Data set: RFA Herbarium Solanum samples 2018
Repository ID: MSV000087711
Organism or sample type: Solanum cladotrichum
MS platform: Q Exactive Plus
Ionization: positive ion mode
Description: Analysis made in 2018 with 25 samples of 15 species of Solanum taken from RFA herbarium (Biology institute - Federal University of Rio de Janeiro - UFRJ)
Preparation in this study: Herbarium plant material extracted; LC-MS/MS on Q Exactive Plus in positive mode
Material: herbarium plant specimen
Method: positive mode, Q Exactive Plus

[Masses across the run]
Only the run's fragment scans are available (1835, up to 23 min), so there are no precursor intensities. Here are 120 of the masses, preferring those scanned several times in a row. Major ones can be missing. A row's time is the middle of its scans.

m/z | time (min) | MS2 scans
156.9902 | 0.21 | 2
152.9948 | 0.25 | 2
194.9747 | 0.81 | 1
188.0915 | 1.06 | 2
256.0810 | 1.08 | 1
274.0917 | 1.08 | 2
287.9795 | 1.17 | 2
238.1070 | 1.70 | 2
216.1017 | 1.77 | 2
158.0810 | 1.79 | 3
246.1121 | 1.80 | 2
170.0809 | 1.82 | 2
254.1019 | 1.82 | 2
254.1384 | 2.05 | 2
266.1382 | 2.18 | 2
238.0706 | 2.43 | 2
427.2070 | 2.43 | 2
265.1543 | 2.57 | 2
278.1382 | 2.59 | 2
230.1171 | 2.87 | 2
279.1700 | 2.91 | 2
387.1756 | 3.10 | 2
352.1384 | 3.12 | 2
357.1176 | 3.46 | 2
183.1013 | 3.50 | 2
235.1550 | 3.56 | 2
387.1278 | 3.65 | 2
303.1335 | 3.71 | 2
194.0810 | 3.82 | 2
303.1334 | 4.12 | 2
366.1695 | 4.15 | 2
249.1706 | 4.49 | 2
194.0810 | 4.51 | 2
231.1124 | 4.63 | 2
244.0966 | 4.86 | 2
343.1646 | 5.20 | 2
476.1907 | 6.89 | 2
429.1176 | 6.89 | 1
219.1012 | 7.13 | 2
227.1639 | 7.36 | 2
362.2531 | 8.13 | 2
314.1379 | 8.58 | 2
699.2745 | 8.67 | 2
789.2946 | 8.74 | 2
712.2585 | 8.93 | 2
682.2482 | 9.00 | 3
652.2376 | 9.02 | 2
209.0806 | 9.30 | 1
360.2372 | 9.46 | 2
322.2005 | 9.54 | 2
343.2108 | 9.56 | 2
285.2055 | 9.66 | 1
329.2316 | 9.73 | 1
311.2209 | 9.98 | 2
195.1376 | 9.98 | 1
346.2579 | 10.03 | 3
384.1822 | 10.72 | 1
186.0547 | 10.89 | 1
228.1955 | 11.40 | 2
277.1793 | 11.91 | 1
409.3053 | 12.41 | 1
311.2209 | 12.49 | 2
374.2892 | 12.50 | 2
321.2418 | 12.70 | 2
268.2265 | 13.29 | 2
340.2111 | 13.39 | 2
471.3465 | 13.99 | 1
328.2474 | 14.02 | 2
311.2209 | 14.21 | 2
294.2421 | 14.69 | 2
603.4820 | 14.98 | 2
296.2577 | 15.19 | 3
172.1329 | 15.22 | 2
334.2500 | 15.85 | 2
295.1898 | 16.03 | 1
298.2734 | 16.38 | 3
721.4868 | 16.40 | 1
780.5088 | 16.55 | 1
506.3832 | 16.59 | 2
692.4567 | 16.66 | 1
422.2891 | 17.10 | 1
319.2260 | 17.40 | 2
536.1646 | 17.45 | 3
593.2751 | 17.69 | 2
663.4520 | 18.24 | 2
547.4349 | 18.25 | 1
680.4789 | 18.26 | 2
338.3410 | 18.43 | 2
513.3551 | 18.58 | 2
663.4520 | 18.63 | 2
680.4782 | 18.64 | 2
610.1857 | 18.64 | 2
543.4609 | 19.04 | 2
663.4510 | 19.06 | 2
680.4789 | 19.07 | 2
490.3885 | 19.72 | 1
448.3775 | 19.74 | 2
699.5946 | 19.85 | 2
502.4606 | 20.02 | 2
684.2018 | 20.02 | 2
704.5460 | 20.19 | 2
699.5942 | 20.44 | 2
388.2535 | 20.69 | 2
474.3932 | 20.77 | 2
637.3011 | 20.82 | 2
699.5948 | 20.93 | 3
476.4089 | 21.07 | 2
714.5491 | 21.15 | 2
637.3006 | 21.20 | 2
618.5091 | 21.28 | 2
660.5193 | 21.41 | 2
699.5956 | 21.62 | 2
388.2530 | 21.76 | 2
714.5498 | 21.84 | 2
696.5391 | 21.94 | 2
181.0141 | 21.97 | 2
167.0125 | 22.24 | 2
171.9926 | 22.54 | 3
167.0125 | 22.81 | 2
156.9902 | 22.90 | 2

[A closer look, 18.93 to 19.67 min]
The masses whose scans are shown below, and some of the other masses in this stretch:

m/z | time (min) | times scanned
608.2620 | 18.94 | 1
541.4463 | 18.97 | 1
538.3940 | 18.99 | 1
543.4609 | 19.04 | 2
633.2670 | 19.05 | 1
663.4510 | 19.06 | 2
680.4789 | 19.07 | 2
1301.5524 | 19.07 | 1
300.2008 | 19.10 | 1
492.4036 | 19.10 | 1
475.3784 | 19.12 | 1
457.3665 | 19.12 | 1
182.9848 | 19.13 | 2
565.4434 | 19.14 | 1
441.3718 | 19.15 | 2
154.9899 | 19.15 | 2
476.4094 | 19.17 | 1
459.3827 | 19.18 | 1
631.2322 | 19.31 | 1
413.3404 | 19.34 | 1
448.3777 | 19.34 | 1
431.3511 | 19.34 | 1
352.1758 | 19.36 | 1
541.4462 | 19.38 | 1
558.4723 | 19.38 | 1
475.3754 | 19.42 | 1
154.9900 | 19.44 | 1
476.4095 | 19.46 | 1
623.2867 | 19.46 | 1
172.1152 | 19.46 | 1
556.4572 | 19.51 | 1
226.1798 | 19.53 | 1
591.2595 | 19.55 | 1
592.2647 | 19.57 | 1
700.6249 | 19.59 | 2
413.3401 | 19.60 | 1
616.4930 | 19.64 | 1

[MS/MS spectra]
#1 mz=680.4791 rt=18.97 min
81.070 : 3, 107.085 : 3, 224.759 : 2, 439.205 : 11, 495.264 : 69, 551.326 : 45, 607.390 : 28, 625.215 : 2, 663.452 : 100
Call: [M+NH4]+ of C42H63O4P, probably Tris(2,4-di-tert-butylphenyl)phosphate, CC(C)(C)c1ccc(OP(=O)(Oc2ccc(C(C)(C)C)cc2C(C)(C)C)Oc2ccc(C(C)(C)C)cc2C(C)(C)C)c(C(C)(C)C)c1. (p = 0.73). Likely class: Organic phosphoric acids and derivatives.
Assigned peaks:
- 495.264 C30H40O4P+
- 551.326 C34H48O4P+
- 607.390 C38H56O4P+
- 663.452 C42H64O4P+
Ranked candidates for C42H63O4P [M+NH4]+:
- Tris(2,4-di-tert-butylphenyl)phosphate, CC(C)(C)c1ccc(OP(=O)(Oc2ccc(C(C)(C)C)cc2C(C)(C)C)Oc2ccc(C(C)(C)C)cc2C(C)(C)C)c(C(C)(C)C)c1 0.73
- tris(3,5-ditert-butylphenyl) phosphate, CC(C)(C)c1cc(OP(=O)(Oc2cc(C(C)(C)C)cc(C(C)(C)C)c2)Oc2cc(C(C)(C)C)cc(C(C)(C)C)c2)cc(C(C)(C)C)c1 0.04
- other 0.23

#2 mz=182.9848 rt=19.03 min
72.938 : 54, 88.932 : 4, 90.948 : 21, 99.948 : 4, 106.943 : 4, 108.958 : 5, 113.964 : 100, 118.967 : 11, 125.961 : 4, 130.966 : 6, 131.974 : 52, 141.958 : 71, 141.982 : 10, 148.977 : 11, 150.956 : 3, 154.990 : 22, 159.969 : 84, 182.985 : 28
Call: Reads as inorganic or metal-containing ion. (p = 0.80)

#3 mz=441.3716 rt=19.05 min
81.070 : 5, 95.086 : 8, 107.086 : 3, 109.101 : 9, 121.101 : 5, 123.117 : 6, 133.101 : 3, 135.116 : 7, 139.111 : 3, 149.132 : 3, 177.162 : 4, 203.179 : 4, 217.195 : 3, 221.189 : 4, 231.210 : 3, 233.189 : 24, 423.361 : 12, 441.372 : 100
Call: The ion is C30H49O2+. (p = 1.00). Likely class: Prenol lipids.
Assigned peaks:
- 81.070 C6H9+
- 95.086 C7H11+
- 107.086 C8H11+
- 109.101 C8H13+
- 121.101 C9H13+
- 123.117 C9H15+
- 133.101 C10H13+
- 135.116 C10H15+
- 139.111 C9H15O+
- 149.132 C11H17+
- 203.179 C15H23+
- 217.195 C16H25+
- 221.189 C15H25O+
- 231.210 C17H27+
- 233.189 C16H25O+
- 423.361 C30H47O+
- 441.372 C30H49O2+ (precursor)

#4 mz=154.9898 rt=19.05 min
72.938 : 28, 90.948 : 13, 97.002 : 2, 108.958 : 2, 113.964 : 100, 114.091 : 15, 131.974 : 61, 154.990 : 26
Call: Reads as inorganic or metal-containing ion. (p = 0.80)

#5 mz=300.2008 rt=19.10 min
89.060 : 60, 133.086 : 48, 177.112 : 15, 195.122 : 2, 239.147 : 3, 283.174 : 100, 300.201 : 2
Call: Hexaethylene glycol, OCCOCCOCCOCCOCCOCCO; C12H26O7, [M+NH4]+. No standard was run. (p = 0.94). Likely class: Organooxygen compounds.
Assigned peaks:
- 89.060 C4H9O2+
- 133.086 C6H13O3+
- 283.174 C12H27O7+
- 300.201 C12H30NO7+ (precursor)
Ranked candidates for C12H26O7 [M+NH4]+:
- Hexaethylene glycol, OCCOCCOCCOCCOCCOCCO 0.94
- other 0.06

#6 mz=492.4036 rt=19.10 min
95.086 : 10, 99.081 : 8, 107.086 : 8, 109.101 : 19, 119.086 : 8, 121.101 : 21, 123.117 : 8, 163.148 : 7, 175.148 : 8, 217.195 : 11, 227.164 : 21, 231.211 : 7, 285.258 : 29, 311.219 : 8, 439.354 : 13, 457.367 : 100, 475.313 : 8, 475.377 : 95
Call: The ion is C30H54NO4+. (p = 0.99).
Assigned peaks:
- 95.086 C7H11+
- 99.081 C6H11O+
- 107.086 C8H11+
- 109.101 C8H13+
- 119.086 C9H11+
- 121.101 C9H13+
- 123.117 C9H15+
- 163.148 C12H19+
- 175.148 C13H19+
- 217.195 C16H25+
- 227.164 C13H23O3+
- 231.211 C17H27+
- 285.258 C21H33+
- 457.367 C30H49O3+
- 475.377 C30H51O4+

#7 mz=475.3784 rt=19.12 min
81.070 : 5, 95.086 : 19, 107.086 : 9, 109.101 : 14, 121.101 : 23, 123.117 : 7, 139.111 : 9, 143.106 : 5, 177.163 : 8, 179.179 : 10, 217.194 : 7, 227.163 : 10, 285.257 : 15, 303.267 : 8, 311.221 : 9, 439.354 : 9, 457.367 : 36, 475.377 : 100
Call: Best ion formula, uncertain: C30H51O4+. (p = 0.80).
Assigned peaks:
- 81.070 C6H9+
- 95.086 C7H11+
- 107.086 C8H11+
- 109.101 C8H13+
- 121.101 C9H13+
- 123.117 C9H15+
- 139.111 C9H15O+
- 143.106 C8H15O2+
- 177.163 C13H21+
- 179.179 C13H23+
- 217.194 C16H25+
- 227.163 C13H23O3+
- 285.257 C21H33+
- 303.267 C21H35O+
- 311.221 C18H31O4+
- 457.367 C30H49O3+
- 475.377 C30H51O4+ (precursor)

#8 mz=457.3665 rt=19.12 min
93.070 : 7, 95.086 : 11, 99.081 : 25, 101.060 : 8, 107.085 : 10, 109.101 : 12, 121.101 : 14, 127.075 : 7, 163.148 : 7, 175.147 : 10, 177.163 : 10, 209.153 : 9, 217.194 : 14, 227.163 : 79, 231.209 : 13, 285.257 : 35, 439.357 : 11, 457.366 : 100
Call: The ion is C30H49O3+. (p = 1.00).
Assigned peaks:
- 93.070 C7H9+
- 95.086 C7H11+
- 99.081 C6H11O+
- 101.060 C5H9O2+
- 107.085 C8H11+
- 109.101 C8H13+
- 121.101 C9H13+
- 127.075 C7H11O2+
- 163.148 C12H19+
- 175.147 C13H19+
- 177.163 C13H21+
- 209.153 C13H21O2+
- 217.194 C16H25+
- 227.163 C13H23O3+
- 285.257 C21H33+
- 439.357 C30H47O2+
- 457.366 C30H49O3+ (precursor)

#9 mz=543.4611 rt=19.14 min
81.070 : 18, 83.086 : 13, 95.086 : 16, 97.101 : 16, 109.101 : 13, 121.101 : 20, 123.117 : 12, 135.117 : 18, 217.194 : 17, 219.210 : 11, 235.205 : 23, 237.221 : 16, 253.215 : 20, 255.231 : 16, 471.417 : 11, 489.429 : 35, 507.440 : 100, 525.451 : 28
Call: Likely formula C32H62O6 ([M+H]+, ion C32H63O6+). (p = 0.97).
Assigned peaks:
- 81.070 C6H9+
- 83.086 C6H11+
- 95.086 C7H11+
- 97.101 C7H13+
- 109.101 C8H13+
- 121.101 C9H13+
- 123.117 C9H15+
- 135.117 C10H15+
- 217.194 C16H25+
- 219.210 C16H27+
- 235.205 C16H27O+
- 237.221 C16H29O+
- 253.215 C16H29O2+
- 255.231 C16H31O2+
- 489.429 C32H57O3+
- 507.440 C32H59O4+
- 525.451 C32H61O5+

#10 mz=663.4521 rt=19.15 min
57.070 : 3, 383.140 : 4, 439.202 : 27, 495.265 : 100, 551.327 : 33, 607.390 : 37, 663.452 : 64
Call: Appears at about the same time as scan 1, and together they fit one molecule, C42H63O4P, as [M+NH4]+ there and [M+H]+ here. [M+H]+ of Tris(2,4-di-tert-butylphenyl)phosphate (C42H63O4P); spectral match. CC(C)(C)c1ccc(OP(=O)(Oc2ccc(C(C)(C)C)cc2C(C)(C)C)Oc2ccc(C(C)(C)C)cc2C(C)(C)C)c(C(C)(C)C)c1. (Organic acids and derivatives > Organic phosphoric acids and derivatives).
Assigned peaks:
- 383.140 C22H24O4P+
- 439.202 C26H32O4P+
- 495.265 C30H40O4P+
- 551.327 C34H48O4P+
- 607.390 C38H56O4P+
- 663.452 C42H64O4P+ (precursor)

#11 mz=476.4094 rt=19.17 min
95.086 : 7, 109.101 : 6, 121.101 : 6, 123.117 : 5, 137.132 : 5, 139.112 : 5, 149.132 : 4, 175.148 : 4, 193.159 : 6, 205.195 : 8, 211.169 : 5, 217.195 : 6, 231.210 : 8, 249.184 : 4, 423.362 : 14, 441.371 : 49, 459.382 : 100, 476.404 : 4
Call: The ion is C30H54NO3+. (p = 1.00).
Assigned peaks:
- 95.086 C7H11+
- 109.101 C8H13+
- 121.101 C9H13+
- 123.117 C9H15+
- 137.132 C10H17+
- 139.112 C9H15O+
- 149.132 C11H17+
- 193.159 C13H21O+
- 205.195 C15H25+
- 211.169 C13H23O2+
- 217.195 C16H25+
- 231.210 C17H27+
- 423.362 C30H47O+
- 441.371 C30H49O2+
- 459.382 C30H51O3+
- 476.404 C30H54NO3+ (precursor)

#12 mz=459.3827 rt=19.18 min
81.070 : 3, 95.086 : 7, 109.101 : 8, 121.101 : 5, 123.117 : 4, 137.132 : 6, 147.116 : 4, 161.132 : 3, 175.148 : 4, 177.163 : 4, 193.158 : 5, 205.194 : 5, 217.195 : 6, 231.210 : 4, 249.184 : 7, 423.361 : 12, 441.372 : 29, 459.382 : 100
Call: The ion is C30H51O3+. (p = 1.00).
Assigned peaks:
- 81.070 C6H9+
- 95.086 C7H11+
- 109.101 C8H13+
- 121.101 C9H13+
- 123.117 C9H15+
- 137.132 C10H17+
- 147.116 C11H15+
- 161.132 C12H17+
- 175.148 C13H19+
- 177.163 C13H21+
- 193.158 C13H21O+
- 205.194 C15H25+
- 217.195 C16H25+
- 231.210 C17H27+
- 249.184 C16H25O2+
- 423.361 C30H47O+
- 441.372 C30H49O2+
- 459.382 C30H51O3+ (precursor)

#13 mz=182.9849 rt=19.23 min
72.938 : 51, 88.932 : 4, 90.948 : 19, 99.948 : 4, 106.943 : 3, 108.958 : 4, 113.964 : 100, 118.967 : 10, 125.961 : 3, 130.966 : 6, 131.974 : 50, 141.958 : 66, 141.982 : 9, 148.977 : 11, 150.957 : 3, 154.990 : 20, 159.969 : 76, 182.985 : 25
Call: Reads as inorganic or metal-containing ion. (p = 0.80)

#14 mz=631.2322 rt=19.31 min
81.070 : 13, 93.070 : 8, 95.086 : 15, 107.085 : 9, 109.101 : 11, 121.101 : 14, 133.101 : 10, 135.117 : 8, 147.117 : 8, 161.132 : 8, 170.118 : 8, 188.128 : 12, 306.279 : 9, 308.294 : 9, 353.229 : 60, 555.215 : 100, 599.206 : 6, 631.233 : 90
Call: Small ions: 170.118 C9H16NO2+, 161.132 C12H17+, 147.117 C11H15+, 135.117 C10H15+, 133.101 C10H13+, 121.101 C9H13+, 109.101 C8H13+, 107.085 C8H11+, 95.086 C7H11+, 93.070 C7H9+, 81.070 C6H9+.

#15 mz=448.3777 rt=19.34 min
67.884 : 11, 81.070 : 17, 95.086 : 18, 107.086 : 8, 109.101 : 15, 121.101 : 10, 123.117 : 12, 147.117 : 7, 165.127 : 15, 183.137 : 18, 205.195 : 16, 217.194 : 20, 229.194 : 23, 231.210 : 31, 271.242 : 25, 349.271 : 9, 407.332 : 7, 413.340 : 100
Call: Likely formula C28H46O3 ([M+NH4]+, ion C28H50NO3+). (p = 0.82).
Assigned peaks:
- 81.070 C6H9+
- 95.086 C7H11+
- 107.086 C8H11+
- 109.101 C8H13+
- 121.101 C9H13+
- 123.117 C9H15+
- 147.117 C11H15+
- 165.127 C11H17O+
- 183.137 C11H19O2+
- 205.195 C15H25+
- 217.194 C16H25+
- 229.194 C17H25+
- 231.210 C17H27+
- 271.242 C20H31+
- 413.340 C28H45O2+

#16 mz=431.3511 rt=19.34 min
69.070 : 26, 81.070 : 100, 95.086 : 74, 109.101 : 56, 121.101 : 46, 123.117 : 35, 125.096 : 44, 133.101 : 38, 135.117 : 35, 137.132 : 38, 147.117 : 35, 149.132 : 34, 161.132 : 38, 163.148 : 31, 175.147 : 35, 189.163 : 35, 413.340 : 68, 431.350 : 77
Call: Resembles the [M+H-H2O]+ spectrum of 24(S)-hydroxycholesterol (CC(C)C(O)CCC(C)C1CCC2C3CC=C4CC(O)CCC4(C)C3CCC12C, m/z 385.3465); the precursor differs by +CH2O2. 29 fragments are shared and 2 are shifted. That gives C28H47O3+. The scaffold is a hypothesis.
Assigned peaks:
- 69.070 C5H9+
- 81.070 C6H9+
- 95.086 C7H11+
- 109.101 C8H13+
- 121.101 C9H13+
- 123.117 C9H15+
- 133.101 C10H13+
- 135.117 C10H15+
- 137.132 C10H17+
- 147.117 C11H15+
- 149.132 C11H17+
- 161.132 C12H17+
- 163.148 C12H19+
- 175.147 C13H19+
- 189.163 C14H21+
- 413.340 C28H45O2+
- 431.350 C28H47O3+ (precursor)

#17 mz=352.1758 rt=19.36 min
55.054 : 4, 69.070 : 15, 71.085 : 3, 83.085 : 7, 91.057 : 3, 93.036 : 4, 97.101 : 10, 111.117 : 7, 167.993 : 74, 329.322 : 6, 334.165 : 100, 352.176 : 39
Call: Likely formula C19H29NOS2 ([M+H]+, ion C19H30NOS2+). (p = 0.94). Likely class: Benzothiazoles.
Assigned peaks:
- 69.070 C5H9+
- 83.085 C6H11+
- 97.101 C7H13+
- 111.117 C8H15+
- 167.993 C7H6NS2+
- 334.165 C19H28NS2+
- 352.176 C19H30NOS2+ (precursor)
Ranked candidates for C19H29NOS2 [M+H]+:
- 1-(1,3-benzothiazol-2-ylsulfanyl)dodecan-2-ol, CCCCCCCCCCC(O)CSc1nc2ccccc2s1 0.47
- CCCCCCCCCC(C)(O)CSc1nc2ccccc2s1 (in silico) 0.03
- other 0.50

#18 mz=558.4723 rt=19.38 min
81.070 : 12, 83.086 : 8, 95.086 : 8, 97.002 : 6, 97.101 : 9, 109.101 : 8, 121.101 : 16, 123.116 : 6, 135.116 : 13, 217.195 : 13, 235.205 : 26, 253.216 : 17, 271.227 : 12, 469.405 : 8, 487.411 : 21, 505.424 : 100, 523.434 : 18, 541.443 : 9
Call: Likely formula C32H60O6 ([M+NH4]+, ion C32H64NO6+). (p = 0.95).
Assigned peaks:
- 81.070 C6H9+
- 83.086 C6H11+
- 95.086 C7H11+
- 97.101 C7H13+
- 109.101 C8H13+
- 121.101 C9H13+
- 123.116 C9H15+
- 135.116 C10H15+
- 217.195 C16H25+
- 235.205 C16H27O+
- 253.216 C16H29O2+
- 271.227 C16H31O3+
- 469.405 C32H53O2+
- 505.424 C32H57O4+
- 523.434 C32H59O5+
Ranked candidates for C32H60O6 [M+NH4]+:
- Malyngolide dimer, CCCCCCCCCC1(CO)CCC(C)C(=O)OC(CO)(CCCCCCCCC)CCC(C)C(=O)O1 0.15
- other 0.85

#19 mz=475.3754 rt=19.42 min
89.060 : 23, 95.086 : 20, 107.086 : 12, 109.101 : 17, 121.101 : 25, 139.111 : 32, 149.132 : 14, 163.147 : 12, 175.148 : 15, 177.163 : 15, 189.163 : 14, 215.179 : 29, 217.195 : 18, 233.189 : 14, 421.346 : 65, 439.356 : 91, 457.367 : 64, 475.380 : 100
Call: The ion is C30H51O4+. (p = 1.00).
Assigned peaks:
- 95.086 C7H11+
- 107.086 C8H11+
- 109.101 C8H13+
- 121.101 C9H13+
- 139.111 C9H15O+
- 149.132 C11H17+
- 163.147 C12H19+
- 175.148 C13H19+
- 177.163 C13H21+
- 189.163 C14H21+
- 215.179 C16H23+
- 217.195 C16H25+
- 233.189 C16H25O+
- 421.346 C30H45O+
- 439.356 C30H47O2+
- 457.367 C30H49O3+
- 475.380 C30H51O4+ (precursor)

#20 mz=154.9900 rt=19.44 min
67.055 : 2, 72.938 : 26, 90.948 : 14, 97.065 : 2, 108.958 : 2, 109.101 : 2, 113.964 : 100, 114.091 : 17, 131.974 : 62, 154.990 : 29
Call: Reads as inorganic or metal-containing ion. (p = 0.80)

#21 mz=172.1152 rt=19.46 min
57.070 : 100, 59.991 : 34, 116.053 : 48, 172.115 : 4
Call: Likely formula C9H17NS ([M+H]+, ion C9H18NS+). (p = 0.96).
Assigned peaks:
- 57.070 C4H9+
- 59.991 CH2NS+
- 116.053 C5H10NS+
- 172.115 C9H18NS+ (precursor)
Ranked candidates for C9H17NS [M+H]+:
- 1-isothiocyanato-2,4,4-trimethylpentane, CC(CN=C=S)CC(C)(C)C 0.14
- CC(C)CCCCCN=C=S (in silico) 0.07
- 1-isothiocyanatooctane, CCCCCCCCN=C=S 0.05
- other 0.74

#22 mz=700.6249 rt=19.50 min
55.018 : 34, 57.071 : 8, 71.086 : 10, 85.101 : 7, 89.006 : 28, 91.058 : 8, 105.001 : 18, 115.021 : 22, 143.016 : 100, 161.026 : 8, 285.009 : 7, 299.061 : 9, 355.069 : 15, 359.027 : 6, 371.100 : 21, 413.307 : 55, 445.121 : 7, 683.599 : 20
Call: Precursor loses NH3 to 683.599. Small ions: 85.101 C6H13+.

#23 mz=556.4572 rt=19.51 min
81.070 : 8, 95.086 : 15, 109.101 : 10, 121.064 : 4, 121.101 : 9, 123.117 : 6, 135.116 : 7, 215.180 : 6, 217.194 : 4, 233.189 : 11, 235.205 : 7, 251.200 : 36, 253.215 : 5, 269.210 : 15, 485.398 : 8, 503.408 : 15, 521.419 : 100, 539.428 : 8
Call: Likely formula C32H58O6 ([M+NH4]+, ion C32H62NO6+). (p = 0.97).
Assigned peaks:
- 81.070 C6H9+
- 95.086 C7H11+
- 109.101 C8H13+
- 121.101 C9H13+
- 123.117 C9H15+
- 135.116 C10H15+
- 217.194 C16H25+
- 233.189 C16H25O+
- 235.205 C16H27O+
- 251.200 C16H27O2+
- 269.210 C16H29O3+
- 485.398 C32H53O3+
- 503.408 C32H55O4+
- 521.419 C32H57O5+

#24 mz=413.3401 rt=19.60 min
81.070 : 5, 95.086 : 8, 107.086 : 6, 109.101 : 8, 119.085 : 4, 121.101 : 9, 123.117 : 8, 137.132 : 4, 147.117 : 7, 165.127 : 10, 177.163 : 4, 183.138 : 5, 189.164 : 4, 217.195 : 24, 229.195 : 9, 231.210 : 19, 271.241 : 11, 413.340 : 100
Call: The ion is C28H45O2+. (p = 0.99).
Assigned peaks:
- 81.070 C6H9+
- 95.086 C7H11+
- 107.086 C8H11+
- 109.101 C8H13+
- 119.085 C9H11+
- 121.101 C9H13+
- 123.117 C9H15+
- 137.132 C10H17+
- 147.117 C11H15+
- 165.127 C11H17O+
- 177.163 C13H21+
- 183.138 C11H19O2+
- 189.164 C14H21+
- 217.195 C16H25+
- 229.195 C17H25+
- 231.210 C17H27+
- 271.241 C20H31+
- 413.340 C28H45O2+ (precursor)

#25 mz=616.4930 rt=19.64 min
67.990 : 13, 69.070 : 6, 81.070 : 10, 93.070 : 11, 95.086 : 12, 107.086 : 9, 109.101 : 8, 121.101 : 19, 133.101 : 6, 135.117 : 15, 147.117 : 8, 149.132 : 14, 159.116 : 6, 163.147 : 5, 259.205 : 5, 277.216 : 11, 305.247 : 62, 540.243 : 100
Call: Small ions: 159.116 C12H15+, 149.132 C11H17+, 147.117 C11H15+, 135.117 C10H15+, 133.101 C10H13+, 121.101 C9H13+, 109.101 C8H13+, 107.086 C8H11+, 95.086 C7H11+, 93.070 C7H9+, 81.070 C6H9+, 69.070 C5H9+.

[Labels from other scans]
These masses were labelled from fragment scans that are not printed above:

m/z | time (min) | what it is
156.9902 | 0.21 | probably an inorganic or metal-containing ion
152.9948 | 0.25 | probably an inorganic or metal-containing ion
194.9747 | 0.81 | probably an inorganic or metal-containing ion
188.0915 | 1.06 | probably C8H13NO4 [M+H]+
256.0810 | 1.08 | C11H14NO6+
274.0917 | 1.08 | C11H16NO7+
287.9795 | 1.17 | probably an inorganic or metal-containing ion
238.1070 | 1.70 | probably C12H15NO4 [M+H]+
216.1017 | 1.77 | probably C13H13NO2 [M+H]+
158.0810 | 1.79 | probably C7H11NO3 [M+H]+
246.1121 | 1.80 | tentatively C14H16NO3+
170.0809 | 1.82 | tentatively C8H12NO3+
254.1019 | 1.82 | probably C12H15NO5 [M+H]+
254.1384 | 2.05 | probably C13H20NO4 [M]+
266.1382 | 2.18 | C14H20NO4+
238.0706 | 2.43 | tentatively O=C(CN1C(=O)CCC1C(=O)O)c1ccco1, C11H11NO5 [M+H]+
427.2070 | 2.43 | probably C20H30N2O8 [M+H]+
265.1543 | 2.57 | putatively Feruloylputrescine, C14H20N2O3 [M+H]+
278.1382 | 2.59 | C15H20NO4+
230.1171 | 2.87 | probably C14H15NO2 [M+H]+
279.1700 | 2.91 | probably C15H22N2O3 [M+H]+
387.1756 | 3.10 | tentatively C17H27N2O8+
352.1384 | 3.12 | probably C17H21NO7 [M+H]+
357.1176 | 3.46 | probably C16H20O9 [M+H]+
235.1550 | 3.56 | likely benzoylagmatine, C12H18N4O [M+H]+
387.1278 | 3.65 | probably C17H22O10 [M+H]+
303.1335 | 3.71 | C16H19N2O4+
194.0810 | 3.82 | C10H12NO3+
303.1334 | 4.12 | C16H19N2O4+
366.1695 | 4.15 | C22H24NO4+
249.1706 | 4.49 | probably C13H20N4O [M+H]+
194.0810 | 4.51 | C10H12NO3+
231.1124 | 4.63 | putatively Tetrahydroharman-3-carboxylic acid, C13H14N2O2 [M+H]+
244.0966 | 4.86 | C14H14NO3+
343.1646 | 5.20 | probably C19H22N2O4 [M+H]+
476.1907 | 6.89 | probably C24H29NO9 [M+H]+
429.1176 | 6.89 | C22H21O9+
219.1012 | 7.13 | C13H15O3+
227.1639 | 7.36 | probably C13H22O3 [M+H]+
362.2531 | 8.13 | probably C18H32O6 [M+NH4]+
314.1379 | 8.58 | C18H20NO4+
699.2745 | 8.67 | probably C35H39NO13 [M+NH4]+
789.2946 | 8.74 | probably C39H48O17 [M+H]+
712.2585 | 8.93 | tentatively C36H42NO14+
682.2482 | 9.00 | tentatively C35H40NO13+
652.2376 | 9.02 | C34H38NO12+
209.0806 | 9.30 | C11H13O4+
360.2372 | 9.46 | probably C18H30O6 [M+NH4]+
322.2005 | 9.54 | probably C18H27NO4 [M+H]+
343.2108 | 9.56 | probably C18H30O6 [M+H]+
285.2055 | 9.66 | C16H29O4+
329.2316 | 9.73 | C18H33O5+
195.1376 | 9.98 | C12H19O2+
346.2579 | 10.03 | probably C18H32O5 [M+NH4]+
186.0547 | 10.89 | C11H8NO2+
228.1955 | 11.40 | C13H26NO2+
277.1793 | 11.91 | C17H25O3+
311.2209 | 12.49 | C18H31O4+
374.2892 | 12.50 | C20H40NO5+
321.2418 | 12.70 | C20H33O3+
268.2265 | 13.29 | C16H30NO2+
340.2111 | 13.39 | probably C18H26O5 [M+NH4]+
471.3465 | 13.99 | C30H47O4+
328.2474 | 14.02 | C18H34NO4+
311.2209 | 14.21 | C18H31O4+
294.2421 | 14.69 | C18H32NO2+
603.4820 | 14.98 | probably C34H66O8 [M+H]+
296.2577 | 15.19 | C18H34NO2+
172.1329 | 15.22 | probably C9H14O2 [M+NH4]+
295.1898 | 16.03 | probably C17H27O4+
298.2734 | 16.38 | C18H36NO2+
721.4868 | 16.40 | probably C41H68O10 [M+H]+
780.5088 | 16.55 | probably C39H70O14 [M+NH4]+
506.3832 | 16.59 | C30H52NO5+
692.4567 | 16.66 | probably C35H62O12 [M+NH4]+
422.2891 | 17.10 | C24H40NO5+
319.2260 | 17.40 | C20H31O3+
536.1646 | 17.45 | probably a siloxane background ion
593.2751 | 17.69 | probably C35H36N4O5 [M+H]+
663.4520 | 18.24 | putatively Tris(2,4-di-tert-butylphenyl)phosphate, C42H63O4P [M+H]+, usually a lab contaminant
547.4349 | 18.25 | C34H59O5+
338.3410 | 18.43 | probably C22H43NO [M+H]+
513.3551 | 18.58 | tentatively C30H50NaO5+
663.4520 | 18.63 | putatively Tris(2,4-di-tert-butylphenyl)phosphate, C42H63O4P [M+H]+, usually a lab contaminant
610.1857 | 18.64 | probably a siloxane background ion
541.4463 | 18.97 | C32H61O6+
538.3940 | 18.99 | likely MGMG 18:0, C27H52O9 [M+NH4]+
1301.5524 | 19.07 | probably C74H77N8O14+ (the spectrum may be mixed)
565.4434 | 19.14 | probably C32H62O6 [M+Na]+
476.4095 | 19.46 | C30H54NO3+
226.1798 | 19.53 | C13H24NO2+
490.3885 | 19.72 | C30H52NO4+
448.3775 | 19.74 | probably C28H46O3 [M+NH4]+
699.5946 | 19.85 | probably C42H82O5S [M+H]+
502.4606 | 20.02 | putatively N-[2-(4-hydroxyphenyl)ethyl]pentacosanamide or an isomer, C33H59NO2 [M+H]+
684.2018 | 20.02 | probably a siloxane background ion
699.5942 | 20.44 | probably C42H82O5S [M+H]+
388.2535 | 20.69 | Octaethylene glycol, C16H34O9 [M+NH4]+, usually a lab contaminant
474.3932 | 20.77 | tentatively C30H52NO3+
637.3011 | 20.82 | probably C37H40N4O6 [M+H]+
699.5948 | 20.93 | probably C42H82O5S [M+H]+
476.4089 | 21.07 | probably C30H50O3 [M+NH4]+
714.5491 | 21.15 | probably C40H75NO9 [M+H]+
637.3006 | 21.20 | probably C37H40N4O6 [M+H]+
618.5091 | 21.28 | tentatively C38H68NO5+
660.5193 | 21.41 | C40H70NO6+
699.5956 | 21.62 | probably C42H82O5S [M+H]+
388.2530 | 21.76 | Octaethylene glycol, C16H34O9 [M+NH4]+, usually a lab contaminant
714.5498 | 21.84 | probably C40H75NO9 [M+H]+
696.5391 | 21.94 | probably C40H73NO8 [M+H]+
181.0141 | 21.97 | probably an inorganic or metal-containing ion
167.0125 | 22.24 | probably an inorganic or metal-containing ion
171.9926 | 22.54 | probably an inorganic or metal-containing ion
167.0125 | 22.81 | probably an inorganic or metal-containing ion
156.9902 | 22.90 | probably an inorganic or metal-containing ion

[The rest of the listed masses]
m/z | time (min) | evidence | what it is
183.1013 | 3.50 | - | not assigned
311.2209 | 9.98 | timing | probably [M+H-H2O]+ of the molecule that gives 346.2579 (C18H32O5)
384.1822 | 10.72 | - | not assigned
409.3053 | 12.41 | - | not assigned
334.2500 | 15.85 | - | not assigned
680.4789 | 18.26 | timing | probably [M+NH4]+ of the molecule that gives 663.4520 (putatively Tris(2,4-di-tert-butylphenyl)phosphate), usually a lab contaminant
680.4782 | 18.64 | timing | probably [M+NH4]+ of the molecule that gives 663.4520 (putatively Tris(2,4-di-tert-butylphenyl)phosphate), usually a lab contaminant
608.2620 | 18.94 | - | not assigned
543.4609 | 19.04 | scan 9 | probably C32H62O6 [M+H]+
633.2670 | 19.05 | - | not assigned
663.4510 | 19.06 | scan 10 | putatively Tris(2,4-di-tert-butylphenyl)phosphate, C42H63O4P [M+H]+, usually a lab contaminant
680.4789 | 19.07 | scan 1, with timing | probably [M+NH4]+ of the molecule that gives 663.4510 (putatively Tris(2,4-di-tert-butylphenyl)phosphate), usually a lab contaminant
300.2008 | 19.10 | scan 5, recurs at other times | Hexaethylene glycol, C12H26O7 [M+NH4]+, usually a lab contaminant (perhaps background, or a peak's tail)
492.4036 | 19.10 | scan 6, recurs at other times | C30H54NO4+ (perhaps background, or a peak's tail)
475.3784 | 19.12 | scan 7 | tentatively C30H51O4+
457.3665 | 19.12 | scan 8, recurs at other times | C30H49O3+ (perhaps background, or a peak's tail)
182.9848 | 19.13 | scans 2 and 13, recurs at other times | probably an inorganic or metal-containing ion (perhaps background, or a peak's tail)
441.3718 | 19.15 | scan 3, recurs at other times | C30H49O2+ (perhaps background, or a peak's tail)
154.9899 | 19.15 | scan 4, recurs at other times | probably an inorganic or metal-containing ion (perhaps background, or a peak's tail)
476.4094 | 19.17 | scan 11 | C30H54NO3+
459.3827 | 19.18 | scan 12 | C30H51O3+
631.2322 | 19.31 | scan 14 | not assigned
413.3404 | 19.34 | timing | probably [M+H-H2O]+ of the molecule that gives 448.3777 (C28H46O3)
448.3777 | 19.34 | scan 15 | probably C28H46O3 [M+NH4]+
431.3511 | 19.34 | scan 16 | C28H47O3+
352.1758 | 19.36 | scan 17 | probably C19H29NOS2 [M+H]+
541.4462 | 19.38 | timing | probably [M+H]+ of the molecule that gives 558.4723 (C32H60O6)
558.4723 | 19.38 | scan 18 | probably C32H60O6 [M+NH4]+
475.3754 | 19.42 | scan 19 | C30H51O4+
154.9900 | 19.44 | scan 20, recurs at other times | probably an inorganic or metal-containing ion (perhaps background, or a peak's tail)
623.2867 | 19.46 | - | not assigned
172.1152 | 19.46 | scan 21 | probably C9H17NS [M+H]+
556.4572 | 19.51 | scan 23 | probably C32H58O6 [M+NH4]+
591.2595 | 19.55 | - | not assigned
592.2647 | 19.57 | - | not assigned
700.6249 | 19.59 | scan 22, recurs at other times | not assigned (perhaps background, or a peak's tail)
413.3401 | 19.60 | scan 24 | C28H45O2+
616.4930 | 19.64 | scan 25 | not assigned
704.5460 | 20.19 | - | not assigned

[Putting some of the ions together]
- At 10.03 min, 2 masses probably come from one molecule, C18H32O5: 346.2579 [M+NH4]+ and 311.2209 [M+H-H2O]+.
- At 18.24 min, 2 masses probably come from one molecule, putatively Tris(2,4-di-tert-butylphenyl)phosphate (C42H63O4P), usually a lab contaminant: 663.4520 [M+H]+ and 680.4789 [M+NH4]+.
- At 18.63 min, 2 masses probably come from one molecule, putatively Tris(2,4-di-tert-butylphenyl)phosphate (C42H63O4P), usually a lab contaminant: 663.4520 [M+H]+ and 680.4782 [M+NH4]+.
- At 19.06 min, 2 masses probably come from one molecule, putatively Tris(2,4-di-tert-butylphenyl)phosphate (C42H63O4P), usually a lab contaminant: 663.4510 [M+H]+ and 680.4789 [M+NH4]+.
- At 19.34 min, 2 masses probably come from one molecule, C28H46O3: 448.3777 [M+NH4]+ and 413.3404 [M+H-H2O]+.
- At 19.38 min, 2 masses probably come from one molecule, C32H60O6: 558.4723 [M+NH4]+ and 541.4462 [M+H]+.